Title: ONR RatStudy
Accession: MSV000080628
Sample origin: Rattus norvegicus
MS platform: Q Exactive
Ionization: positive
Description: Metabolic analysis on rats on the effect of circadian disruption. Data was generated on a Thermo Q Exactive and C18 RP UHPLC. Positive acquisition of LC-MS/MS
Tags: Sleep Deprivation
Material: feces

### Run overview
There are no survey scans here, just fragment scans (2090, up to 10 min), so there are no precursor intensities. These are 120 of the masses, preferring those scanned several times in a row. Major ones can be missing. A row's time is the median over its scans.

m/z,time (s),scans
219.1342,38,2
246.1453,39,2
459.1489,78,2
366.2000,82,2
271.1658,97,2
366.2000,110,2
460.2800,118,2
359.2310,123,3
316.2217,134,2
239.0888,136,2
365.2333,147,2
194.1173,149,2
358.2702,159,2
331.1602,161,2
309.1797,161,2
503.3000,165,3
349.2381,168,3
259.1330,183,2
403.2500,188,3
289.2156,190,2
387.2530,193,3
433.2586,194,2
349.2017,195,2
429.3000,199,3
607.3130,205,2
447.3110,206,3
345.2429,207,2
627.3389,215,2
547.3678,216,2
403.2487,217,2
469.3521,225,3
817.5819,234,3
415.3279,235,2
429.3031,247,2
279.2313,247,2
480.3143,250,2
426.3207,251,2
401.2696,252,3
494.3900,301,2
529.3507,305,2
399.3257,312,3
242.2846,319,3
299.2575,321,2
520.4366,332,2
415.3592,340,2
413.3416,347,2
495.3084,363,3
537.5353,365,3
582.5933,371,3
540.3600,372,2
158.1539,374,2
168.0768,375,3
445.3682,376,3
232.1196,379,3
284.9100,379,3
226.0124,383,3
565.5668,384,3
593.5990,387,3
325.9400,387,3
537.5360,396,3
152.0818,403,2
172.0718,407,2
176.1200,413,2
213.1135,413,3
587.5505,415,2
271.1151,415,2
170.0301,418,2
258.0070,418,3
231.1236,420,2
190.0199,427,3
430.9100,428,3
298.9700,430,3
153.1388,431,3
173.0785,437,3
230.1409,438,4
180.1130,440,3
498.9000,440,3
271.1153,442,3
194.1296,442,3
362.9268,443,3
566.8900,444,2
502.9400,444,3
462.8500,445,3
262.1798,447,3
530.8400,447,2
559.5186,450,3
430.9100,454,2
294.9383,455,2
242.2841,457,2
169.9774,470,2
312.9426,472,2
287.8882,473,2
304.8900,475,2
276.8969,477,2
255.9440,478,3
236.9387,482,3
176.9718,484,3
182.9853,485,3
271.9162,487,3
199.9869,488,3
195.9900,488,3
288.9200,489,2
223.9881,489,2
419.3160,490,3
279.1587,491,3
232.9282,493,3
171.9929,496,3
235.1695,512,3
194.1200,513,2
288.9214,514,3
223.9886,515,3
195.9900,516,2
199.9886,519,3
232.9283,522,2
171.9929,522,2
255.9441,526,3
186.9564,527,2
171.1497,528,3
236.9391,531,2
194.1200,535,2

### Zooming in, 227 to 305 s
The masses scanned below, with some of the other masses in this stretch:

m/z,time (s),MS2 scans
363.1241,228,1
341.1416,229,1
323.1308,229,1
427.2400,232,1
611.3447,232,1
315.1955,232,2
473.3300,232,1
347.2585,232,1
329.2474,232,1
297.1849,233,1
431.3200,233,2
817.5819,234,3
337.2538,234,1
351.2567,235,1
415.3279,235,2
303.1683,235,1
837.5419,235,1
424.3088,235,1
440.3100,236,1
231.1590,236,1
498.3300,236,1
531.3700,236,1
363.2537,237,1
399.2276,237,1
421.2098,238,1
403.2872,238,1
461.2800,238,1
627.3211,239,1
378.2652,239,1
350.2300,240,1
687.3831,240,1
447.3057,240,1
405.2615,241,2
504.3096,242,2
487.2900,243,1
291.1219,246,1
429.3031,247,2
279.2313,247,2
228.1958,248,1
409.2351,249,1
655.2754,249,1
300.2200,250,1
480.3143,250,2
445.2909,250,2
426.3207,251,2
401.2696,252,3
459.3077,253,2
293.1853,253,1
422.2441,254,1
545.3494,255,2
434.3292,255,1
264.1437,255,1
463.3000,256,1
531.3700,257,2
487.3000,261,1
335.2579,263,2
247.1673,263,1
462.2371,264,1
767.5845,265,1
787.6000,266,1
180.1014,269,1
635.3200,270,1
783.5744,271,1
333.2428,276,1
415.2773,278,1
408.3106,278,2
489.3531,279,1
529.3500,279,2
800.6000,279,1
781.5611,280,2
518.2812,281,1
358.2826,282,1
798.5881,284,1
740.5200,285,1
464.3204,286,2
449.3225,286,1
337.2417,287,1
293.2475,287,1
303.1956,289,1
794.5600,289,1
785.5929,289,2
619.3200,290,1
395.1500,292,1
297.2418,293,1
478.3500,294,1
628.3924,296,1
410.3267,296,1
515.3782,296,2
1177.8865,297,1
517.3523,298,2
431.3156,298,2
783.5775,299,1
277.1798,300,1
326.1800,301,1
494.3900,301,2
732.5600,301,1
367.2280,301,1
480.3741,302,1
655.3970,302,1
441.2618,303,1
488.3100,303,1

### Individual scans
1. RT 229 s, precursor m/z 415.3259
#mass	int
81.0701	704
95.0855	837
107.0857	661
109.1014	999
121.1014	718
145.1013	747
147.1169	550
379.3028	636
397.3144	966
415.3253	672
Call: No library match. Formula: undetermined. Precursor loses H2O to 397.3144. Small ions: 147.1169 C11H15+, 145.1013 C11H13+, 121.1014 C9H13+, 109.1014 C8H13+, 107.0857 C8H11+, 95.0855 C7H11+, 81.0701 C6H9+.

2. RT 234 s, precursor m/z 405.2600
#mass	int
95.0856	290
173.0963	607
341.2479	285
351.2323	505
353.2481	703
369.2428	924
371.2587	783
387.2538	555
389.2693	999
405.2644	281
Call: Ion formula probably C22H38NaO5+. This ion alone may not settle the call. Estimated probability 0.56.
Fragment ions:
  95.0856 = C7H11+
  173.0963 = C12H13O+
  405.2644 = C22H38NaO5+ precursor

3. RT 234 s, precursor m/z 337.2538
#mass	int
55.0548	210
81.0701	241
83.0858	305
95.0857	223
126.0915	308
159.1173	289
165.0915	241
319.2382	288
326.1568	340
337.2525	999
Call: Ion formula probably C24H33O+. A better scan would help confirm this. Estimated probability 0.82.
Fragment ions:
  55.0548 = C4H7+
  81.0701 = C6H9+
  83.0858 = C6H11+
  95.0857 = C7H11+
  159.1173 = C12H15+
  337.2525 = C24H33O+ precursor

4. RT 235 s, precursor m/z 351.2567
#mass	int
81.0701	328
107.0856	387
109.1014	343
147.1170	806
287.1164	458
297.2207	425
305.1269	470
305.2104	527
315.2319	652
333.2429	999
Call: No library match. Formula: undetermined. Small ions: 147.1170 C11H15+, 109.1014 C8H13+, 107.0856 C8H11+, 81.0701 C6H9+.

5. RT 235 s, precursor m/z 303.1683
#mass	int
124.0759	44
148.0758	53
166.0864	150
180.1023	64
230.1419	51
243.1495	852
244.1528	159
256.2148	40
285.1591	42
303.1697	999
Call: Tentatively CCC1=C(C)C(=O)NC1=Cc1[nH]c(C)c(CCC(=O)O)c1C or a related isomer (C17H22N2O3, [M+H]+). Estimated probability 0.51.
Candidates for C17H22N2O3 [M+H]+, with the chance of each:
  CCC1=C(C)C(=O)NC1=Cc1[nH]c(C)c(CCC(=O)O)c1C (29%)
  CCC1=C(CC)C(=Cc2[nH]cc(CCC(=O)O)c2C)NC1=O (5%)
  CCC1=C(C)C(=O)NC1=Cc1cc(C)c(CCCC(=O)O)[nH]1 (4%)
  not listed (62%)
Fragment ions:
  124.0759 = C7H10NO+
  148.0758 = C9H10NO+
  166.0864 = C9H12NO2+
  180.1023 = C10H14NO2+
  243.1495 = C15H19N2O+
  285.1591 = C17H21N2O2+
  303.1697 = C17H23N2O3+ precursor

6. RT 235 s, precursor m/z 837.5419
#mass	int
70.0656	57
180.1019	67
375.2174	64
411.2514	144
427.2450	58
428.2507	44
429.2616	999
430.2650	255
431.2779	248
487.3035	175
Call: Ion formula probably C48H76NaO10+. The selected precursor is its M+2 isotope peak. Estimated probability 0.69.

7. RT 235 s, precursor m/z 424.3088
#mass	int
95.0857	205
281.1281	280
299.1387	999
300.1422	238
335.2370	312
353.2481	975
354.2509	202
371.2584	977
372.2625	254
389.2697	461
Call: The ion is C24H42NO5+. Estimated probability 0.99.
Fragment ions:
  95.0857 = C7H11+
  335.2370 = C24H31O+
  353.2481 = C24H33O2+
  371.2584 = C24H35O3+
  389.2697 = C24H37O4+

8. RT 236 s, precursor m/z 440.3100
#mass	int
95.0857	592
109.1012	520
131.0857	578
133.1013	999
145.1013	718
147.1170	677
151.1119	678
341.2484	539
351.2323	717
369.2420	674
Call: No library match. Formula: undetermined. Small ions: 147.1170 C11H15+, 145.1013 C11H13+, 133.1013 C10H13+, 131.0857 C10H11+, 109.1012 C8H13+, 95.0857 C7H11+.

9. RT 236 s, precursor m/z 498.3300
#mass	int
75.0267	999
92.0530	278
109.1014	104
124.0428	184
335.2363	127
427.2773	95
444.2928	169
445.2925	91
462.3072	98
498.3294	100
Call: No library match. Formula: undetermined. Small ions: 109.1014 C8H13+.

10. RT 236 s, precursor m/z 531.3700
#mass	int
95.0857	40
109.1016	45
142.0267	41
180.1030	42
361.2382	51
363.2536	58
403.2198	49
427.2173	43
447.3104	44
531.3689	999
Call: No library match. Formula: undetermined. Small ions: 109.1016 C8H13+, 95.0857 C7H11+.

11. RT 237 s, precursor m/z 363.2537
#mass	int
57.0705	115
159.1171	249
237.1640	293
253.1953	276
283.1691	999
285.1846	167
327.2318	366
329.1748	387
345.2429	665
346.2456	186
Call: Likely formula C22H34O4 ([M+H]+, ion C22H35O4+). Estimated probability 0.78. Likely class: Steroids and steroid derivatives.
Candidates for C22H34O4 [M+H]+, with the chance of each:
  CC1C(=O)OC2CC3C4CCC5CC(O)C(O)CC5(C)C4CCC3(C)C21 (6%)
  CC1C(=O)OC2CC3C4CC(O)C5CC(O)CCC5(C)C4CCC3(C)C21 (4%)
  CC(C(=O)O)C1CCC2C3CCC4CC(O)CCC4(C)C3C(=O)CC12C (3%)
  not listed (87%)
Fragment ions:
  57.0705 = C4H9+
  159.1171 = C12H15+
  253.1953 = C19H25+
  283.1691 = C19H23O2+
  285.1846 = C19H25O2+
  327.2318 = C22H31O2+
  345.2429 = C22H33O3+

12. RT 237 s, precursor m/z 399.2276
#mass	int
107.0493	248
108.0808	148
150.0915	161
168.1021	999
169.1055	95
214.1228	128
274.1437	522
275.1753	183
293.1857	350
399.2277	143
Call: Likely formula C23H30N2O4 ([M+H]+, ion C23H31N2O4+). Estimated probability 0.84.
Fragment ions:
  107.0493 = C7H7O+
  108.0808 = C7H10N+
  150.0915 = C9H12NO+
  168.1021 = C9H14NO2+
  214.1228 = C14H16NO+
  274.1437 = C16H20NO3+
  275.1753 = C16H23N2O2+
  293.1857 = C16H25N2O3+
  399.2277 = C23H31N2O4+ precursor

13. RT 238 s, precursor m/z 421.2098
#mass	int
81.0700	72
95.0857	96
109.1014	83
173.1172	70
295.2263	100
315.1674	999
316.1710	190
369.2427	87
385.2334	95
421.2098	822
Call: Appears at about the same time as scan 12, and together they fit one molecule, C23H30N2O4, as [M+H]+ there and [M+Na]+ here. So this ion is probably C23H30N2NaO4+.
Fragment ions:
  81.0700 = C6H9+
  95.0857 = C7H11+
  109.1014 = C8H13+
  173.1172 = C9H17O3+
  315.1674 = C16H24N2NaO3+
  421.2098 = C23H30N2NaO4+ precursor

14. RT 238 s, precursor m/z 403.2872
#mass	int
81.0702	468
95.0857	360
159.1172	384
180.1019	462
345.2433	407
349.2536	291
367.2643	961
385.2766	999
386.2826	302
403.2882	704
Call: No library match. Formula: undetermined. Precursor loses H2O to 385.2766. Small ions: 159.1172 C12H15+, 95.0857 C7H11+, 81.0702 C6H9+.

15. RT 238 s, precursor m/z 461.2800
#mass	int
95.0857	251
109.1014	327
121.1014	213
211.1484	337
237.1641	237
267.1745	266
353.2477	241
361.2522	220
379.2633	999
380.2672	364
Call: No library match. Tentative formulas, best first: C21H41N4O5S+, score 0.12. Small ions: 121.1014 C9H13+, 109.1014 C8H13+, 95.0857 C7H11+.

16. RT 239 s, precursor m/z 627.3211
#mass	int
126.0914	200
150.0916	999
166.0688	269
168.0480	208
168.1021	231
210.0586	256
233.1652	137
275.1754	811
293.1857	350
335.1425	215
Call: Ion formula probably C33H47N4O6S+. Estimated probability 0.81.
Fragment ions:
  126.0914 = C7H12NO+
  150.0916 = C9H12NO+
  166.0688 = C9H12NS+
  168.0480 = C8H10NOS+
  168.1021 = C9H14NO2+
  210.0586 = C10H12NO2S+
  233.1652 = C14H21N2O+
  275.1754 = C16H23N2O2+
  293.1857 = C16H25N2O3+

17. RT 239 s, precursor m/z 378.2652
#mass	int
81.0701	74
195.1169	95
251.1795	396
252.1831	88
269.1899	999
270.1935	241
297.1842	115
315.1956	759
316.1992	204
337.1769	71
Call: Likely formula C22H32O4 ([M+NH4]+, ion C22H36NO4+). Estimated probability 0.85. Likely class: Prenol lipids.
Fragment ions:
  81.0701 = C6H9+
  195.1169 = C15H15+
  251.1795 = C19H23+
  269.1899 = C19H25O+
  297.1842 = C20H25O2+
  315.1956 = C20H27O3+

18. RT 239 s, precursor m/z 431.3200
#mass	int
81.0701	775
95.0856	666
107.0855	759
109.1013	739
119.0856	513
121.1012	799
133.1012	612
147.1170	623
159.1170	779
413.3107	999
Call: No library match. Tentative formulas, best first: C24H47O4S+, score 0.35. Precursor loses H2O to 413.3107. Small ions: 159.1170 C12H15+, 147.1170 C11H15+, 133.1012 C10H13+, 121.1012 C9H13+, 119.0856 C9H11+, 109.1013 C8H13+, 107.0855 C8H11+, 95.0856 C7H11+, 81.0701 C6H9+.

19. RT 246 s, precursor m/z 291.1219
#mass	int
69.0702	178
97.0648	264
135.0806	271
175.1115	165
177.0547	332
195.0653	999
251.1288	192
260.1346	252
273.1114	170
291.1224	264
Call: Likely formula C16H18O5 ([M+H]+, ion C16H19O5+). Estimated probability 0.77.
Fragment ions:
  69.0702 = C5H9+
  97.0648 = C6H9O+
  135.0806 = C9H11O+
  175.1115 = C12H15O+
  177.0547 = C10H9O3+
  195.0653 = C10H11O4+
  273.1114 = C16H17O4+
  291.1224 = C16H19O5+ precursor

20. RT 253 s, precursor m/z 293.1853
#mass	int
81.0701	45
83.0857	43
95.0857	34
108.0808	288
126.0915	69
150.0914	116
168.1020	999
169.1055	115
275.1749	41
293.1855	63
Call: The ion is C16H25N2O3+. A better scan would help confirm this. Estimated probability 0.94.
Fragment ions:
  81.0701 = C6H9+
  83.0857 = C6H11+
  108.0808 = C7H10N+
  126.0915 = C7H12NO+
  150.0914 = C9H12NO+
  168.1020 = C9H14NO2+
  275.1749 = C16H23N2O2+
  293.1855 = C16H25N2O3+ precursor

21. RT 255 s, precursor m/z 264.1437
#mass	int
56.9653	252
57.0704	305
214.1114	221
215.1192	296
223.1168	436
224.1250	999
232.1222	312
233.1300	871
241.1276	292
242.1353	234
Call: Ion formula probably C11H22NO6+. The call may need more than this one scan.

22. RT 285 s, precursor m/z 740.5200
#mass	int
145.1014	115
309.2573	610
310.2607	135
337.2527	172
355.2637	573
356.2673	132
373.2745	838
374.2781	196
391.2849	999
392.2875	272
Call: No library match. Formula: undetermined. Small ions: 145.1014 C11H13+.

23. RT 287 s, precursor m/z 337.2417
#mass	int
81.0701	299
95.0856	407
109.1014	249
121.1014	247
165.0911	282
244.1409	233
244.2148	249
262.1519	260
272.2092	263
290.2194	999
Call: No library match. Formula: undetermined. Small ions: 121.1014 C9H13+, 109.1014 C8H13+, 95.0856 C7H11+, 81.0701 C6H9+.

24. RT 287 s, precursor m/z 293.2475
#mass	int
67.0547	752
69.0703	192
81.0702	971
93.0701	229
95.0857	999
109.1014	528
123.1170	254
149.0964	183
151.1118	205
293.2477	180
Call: The ion is C19H33O2+. Estimated probability 1.00.
Fragment ions:
  67.0547 = C5H7+
  69.0703 = C5H9+
  81.0702 = C6H9+
  93.0701 = C7H9+
  95.0857 = C7H11+
  109.1014 = C8H13+
  123.1170 = C9H15+
  149.0964 = C10H13O+
  151.1118 = C10H15O+
  293.2477 = C19H33O2+ precursor

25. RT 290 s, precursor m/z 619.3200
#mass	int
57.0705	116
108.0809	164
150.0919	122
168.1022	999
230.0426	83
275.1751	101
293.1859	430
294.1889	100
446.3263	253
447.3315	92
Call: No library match. Tentative formulas, best first: C30H48N2NaO10+, score 0.14. Small ions: 150.0919 C9H12NO+, 108.0809 C7H10N+, 57.0705 C4H9+.

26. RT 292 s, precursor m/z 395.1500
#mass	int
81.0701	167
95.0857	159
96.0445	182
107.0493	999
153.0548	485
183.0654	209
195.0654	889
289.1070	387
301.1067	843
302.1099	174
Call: Likely formula C23H22O6 ([M+H]+, ion C23H23O6+). Estimated probability 0.98.
Candidates for C23H22O6 [M+H]+, with the chance of each:
  COc1cc(O)c(Cc2ccccc2O)c(O)c1C(=O)CCc1ccc(O)cc1 (47%)
  not listed (53%)
Fragment ions:
  81.0701 = C6H9+
  95.0857 = C7H11+
  107.0493 = C7H7O+
  153.0548 = C8H9O3+
  183.0654 = C9H11O4+
  195.0654 = C10H11O4+
  289.1070 = C16H17O5+
  301.1067 = C17H17O5+

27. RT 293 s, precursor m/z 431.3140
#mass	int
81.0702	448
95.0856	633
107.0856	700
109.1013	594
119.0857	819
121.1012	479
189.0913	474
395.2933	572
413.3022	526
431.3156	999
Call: Level 3: related to the [M+H-H2O]+ ion of ChenoDeoxyCholic acid, CC(CCC(=O)O)C1CCC2C3C(O)CC4CC(O)CCC4(C)C3CCC12C, with +C3H4O (+56.0262 Da). Ion formula C27H43O4+. The formula is firmer than the structure.
Fragment ions:
  81.0702 = C6H9+
  95.0856 = C7H11+
  107.0856 = C8H11+
  109.1013 = C8H13+
  119.0857 = C9H11+
  121.1012 = C9H13+
  395.2933 = C27H39O2+
  431.3156 = C27H43O4+ precursor

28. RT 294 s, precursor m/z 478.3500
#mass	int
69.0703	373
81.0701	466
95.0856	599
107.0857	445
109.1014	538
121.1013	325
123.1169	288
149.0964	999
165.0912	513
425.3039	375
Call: Likely formula C28H44O5 ([M+NH4]+, ion C28H48NO5+). Estimated probability 0.73.
Fragment ions:
  69.0703 = C5H9+
  81.0701 = C6H9+
  95.0856 = C7H11+
  107.0857 = C8H11+
  109.1014 = C8H13+
  121.1013 = C9H13+
  123.1169 = C9H15+
  149.0964 = C10H13O+
  165.0912 = C10H13O2+
  425.3039 = C28H41O3+

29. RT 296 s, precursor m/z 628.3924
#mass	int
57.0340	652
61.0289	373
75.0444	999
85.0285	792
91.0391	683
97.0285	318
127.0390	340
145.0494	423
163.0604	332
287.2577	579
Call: Ion formula probably C29H58NO13+. Estimated probability 0.83.
Fragment ions:
  57.0340 = C3H5O+
  61.0289 = C2H5O2+
  75.0444 = C3H7O2+
  85.0285 = C4H5O2+
  91.0391 = C3H7O3+
  97.0285 = C5H5O2+
  127.0390 = C6H7O3+
  145.0494 = C6H9O4+
  163.0604 = C6H11O5+
  287.2577 = C17H35O3+

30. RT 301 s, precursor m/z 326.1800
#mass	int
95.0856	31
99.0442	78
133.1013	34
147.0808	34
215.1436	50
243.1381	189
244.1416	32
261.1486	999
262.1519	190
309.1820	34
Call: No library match. Tentative formulas, best first: C17H28NO3S+, score 0.12.

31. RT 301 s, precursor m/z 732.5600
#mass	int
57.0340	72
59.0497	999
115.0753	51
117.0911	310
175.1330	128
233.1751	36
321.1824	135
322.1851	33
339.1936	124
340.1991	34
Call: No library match. Formula: undetermined. Small ions: 59.0497 C3H7O+, 57.0340 C3H5O+.

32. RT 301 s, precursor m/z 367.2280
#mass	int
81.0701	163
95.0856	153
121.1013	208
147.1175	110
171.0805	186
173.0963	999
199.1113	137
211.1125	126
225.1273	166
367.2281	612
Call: The ion is C24H31O3+. Estimated probability 1.00.
Fragment ions:
  81.0701 = C6H9+
  95.0856 = C7H11+
  121.1013 = C9H13+
  147.1175 = C11H15+
  171.0805 = C12H11O+
  173.0963 = C12H13O+
  199.1113 = C14H15O+
  211.1125 = C15H15O+
  225.1273 = C16H17O+
  367.2281 = C24H31O3+ precursor

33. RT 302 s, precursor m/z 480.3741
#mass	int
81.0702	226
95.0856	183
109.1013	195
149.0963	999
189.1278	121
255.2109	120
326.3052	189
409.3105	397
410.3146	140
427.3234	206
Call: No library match. Formula: undetermined. Small ions: 149.0963 C10H13O+, 109.1013 C8H13+, 95.0856 C7H11+, 81.0702 C6H9+.

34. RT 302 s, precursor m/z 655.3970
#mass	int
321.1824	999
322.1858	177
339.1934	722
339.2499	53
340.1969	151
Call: Ion formula probably C40H56NaO6+. Estimated probability 0.75.
Fragment ions:
  321.1824 = C20H26NaO2+
  339.1934 = C20H28NaO3+
  339.2499 = C18H36NaO4+

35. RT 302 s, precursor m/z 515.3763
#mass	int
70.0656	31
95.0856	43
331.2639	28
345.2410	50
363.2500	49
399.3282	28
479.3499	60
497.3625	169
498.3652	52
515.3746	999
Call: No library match. Formula: undetermined. Small ions: 95.0856 C7H11+, 70.0656 C4H8N+. Possible markers: 70.0656 (proline immonium).

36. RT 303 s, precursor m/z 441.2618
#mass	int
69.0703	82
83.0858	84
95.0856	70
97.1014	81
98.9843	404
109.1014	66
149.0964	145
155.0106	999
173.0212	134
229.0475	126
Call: A weak lead: LPG O-14:1, C20H41O8P, [M+H]+. Estimated probability 0.62.
Fragment ions:
  69.0703 = C5H9+
  83.0858 = C6H11+
  95.0856 = C7H11+
  97.1014 = C7H13+
  98.9843 = H4O4P+
  109.1014 = C8H13+
  149.0964 = C10H13O+
  155.0106 = C3H8O5P+
  173.0212 = C3H10O6P+
  229.0475 = C6H14O7P+

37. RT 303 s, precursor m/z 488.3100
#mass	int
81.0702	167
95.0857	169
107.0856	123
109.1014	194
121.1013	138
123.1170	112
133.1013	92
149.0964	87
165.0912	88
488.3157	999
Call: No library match. Formula: undetermined. Small ions: 149.0964 C10H13O+, 133.1013 C10H13+, 123.1170 C9H15+, 121.1013 C9H13+, 109.1014 C8H13+, 107.0856 C8H11+, 95.0857 C7H11+, 81.0702 C6H9+.

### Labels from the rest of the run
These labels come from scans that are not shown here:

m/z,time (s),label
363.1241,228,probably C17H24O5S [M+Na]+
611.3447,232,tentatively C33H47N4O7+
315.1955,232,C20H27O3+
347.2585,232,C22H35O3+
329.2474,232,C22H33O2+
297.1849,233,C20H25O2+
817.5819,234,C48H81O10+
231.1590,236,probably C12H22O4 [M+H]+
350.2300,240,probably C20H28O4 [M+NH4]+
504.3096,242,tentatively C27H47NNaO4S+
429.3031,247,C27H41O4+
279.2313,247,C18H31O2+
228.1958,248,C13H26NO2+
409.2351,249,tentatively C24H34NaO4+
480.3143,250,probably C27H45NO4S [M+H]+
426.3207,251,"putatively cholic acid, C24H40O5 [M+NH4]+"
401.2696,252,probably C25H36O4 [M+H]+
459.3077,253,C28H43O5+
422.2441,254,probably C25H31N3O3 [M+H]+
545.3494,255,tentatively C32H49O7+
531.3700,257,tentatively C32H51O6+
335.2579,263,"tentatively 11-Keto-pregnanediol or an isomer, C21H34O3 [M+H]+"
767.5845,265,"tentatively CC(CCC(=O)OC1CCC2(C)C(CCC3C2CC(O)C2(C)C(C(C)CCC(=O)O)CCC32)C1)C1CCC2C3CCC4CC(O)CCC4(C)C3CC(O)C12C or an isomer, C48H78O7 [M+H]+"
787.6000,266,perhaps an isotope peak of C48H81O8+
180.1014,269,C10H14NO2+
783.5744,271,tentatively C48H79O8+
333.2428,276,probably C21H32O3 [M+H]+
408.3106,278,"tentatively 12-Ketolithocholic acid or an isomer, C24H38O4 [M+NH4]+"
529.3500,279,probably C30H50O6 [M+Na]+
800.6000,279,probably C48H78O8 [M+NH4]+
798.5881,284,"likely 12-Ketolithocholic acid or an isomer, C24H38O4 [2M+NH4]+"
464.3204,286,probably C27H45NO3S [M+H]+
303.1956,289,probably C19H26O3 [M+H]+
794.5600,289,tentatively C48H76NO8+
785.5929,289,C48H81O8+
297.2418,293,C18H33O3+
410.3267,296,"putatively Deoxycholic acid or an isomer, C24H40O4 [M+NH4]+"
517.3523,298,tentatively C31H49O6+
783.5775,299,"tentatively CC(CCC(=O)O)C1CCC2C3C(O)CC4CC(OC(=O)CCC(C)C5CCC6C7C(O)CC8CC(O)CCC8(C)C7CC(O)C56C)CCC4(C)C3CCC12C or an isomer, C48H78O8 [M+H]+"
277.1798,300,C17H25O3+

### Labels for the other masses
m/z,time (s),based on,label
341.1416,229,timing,probably [M+H]+ of the molecule that gives 363.1241 (C17H24O5S)
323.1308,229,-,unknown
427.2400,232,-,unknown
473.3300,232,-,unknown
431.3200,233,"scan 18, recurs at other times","unknown (perhaps background, or a peak's tail)"
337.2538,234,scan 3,tentatively C24H33O+
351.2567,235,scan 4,unknown
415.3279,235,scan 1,unknown
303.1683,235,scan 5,"tentatively CCC1=C(C)C(=O)NC1=Cc1[nH]c(C)c(CCC(=O)O)c1C or an isomer, C17H22N2O3 [M+H]+"
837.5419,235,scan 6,perhaps an isotope peak of C48H76NaO10+
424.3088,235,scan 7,C24H42NO5+
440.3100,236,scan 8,unknown
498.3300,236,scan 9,unknown
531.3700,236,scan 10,unknown
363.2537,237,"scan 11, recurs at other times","probably C22H34O4 [M+H]+ (perhaps background, or a peak's tail)"
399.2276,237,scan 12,probably C23H30N2O4 [M+H]+
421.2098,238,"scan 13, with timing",probably [M+Na]+ of the molecule that gives 399.2276 (C23H30N2O4)
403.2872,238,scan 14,unknown
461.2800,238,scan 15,unknown
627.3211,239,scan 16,tentatively C33H47N4O6S+
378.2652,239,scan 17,probably C22H32O4 [M+NH4]+
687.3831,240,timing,probably [2M+Na]+ of the molecule that gives 350.2300 (C20H28O4)
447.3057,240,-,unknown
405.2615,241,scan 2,tentatively C22H38NaO5+
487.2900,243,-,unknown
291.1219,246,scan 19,probably C16H18O5 [M+H]+
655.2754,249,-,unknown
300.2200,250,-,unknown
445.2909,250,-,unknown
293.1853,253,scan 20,probably C16H25N2O3+
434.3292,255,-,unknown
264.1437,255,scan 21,tentatively C11H22NO6+
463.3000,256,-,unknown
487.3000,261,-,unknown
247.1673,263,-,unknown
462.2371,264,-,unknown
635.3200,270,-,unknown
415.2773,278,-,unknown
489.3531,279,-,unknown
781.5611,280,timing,probably [2M+H]+ of the molecule that gives 798.5881 (likely 12-Ketolithocholic acid or an isomer)
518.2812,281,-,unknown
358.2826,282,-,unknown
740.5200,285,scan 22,unknown
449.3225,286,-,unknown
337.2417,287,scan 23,unknown
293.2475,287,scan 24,C19H33O2+
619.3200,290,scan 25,unknown
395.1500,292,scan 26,probably C23H22O6 [M+H]+
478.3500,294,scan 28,probably C28H44O5 [M+NH4]+
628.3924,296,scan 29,tentatively C29H58NO13+
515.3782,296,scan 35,unknown
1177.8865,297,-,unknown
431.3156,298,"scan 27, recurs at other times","C27H43O4+ (perhaps background, or a peak's tail)"
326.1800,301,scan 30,unknown
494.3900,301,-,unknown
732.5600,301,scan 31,unknown
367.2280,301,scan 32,C24H31O3+
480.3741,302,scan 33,unknown
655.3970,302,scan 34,tentatively C40H56NaO6+
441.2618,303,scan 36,"tentatively LPG O-14:1, C20H41O8P [M+H]+"
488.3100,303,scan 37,unknown

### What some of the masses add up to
- At 228 s, 2 masses probably come from one molecule, C17H24O5S: 363.1241 [M+Na]+ and 341.1416 [M+H]+.
- At 237 s, 2 masses probably come from one molecule, C23H30N2O4: 399.2276 [M+H]+ and 421.2098 [M+Na]+.
- At 240 s, 2 masses probably come from one molecule, C20H28O4: 350.2300 [M+NH4]+ and 687.3831 [2M+Na]+.
- At 284 s, 2 masses probably come from one molecule, likely 12-Ketolithocholic acid or an isomer (C24H38O4): 798.5881 [2M+NH4]+ and 781.5611 [2M+H]+.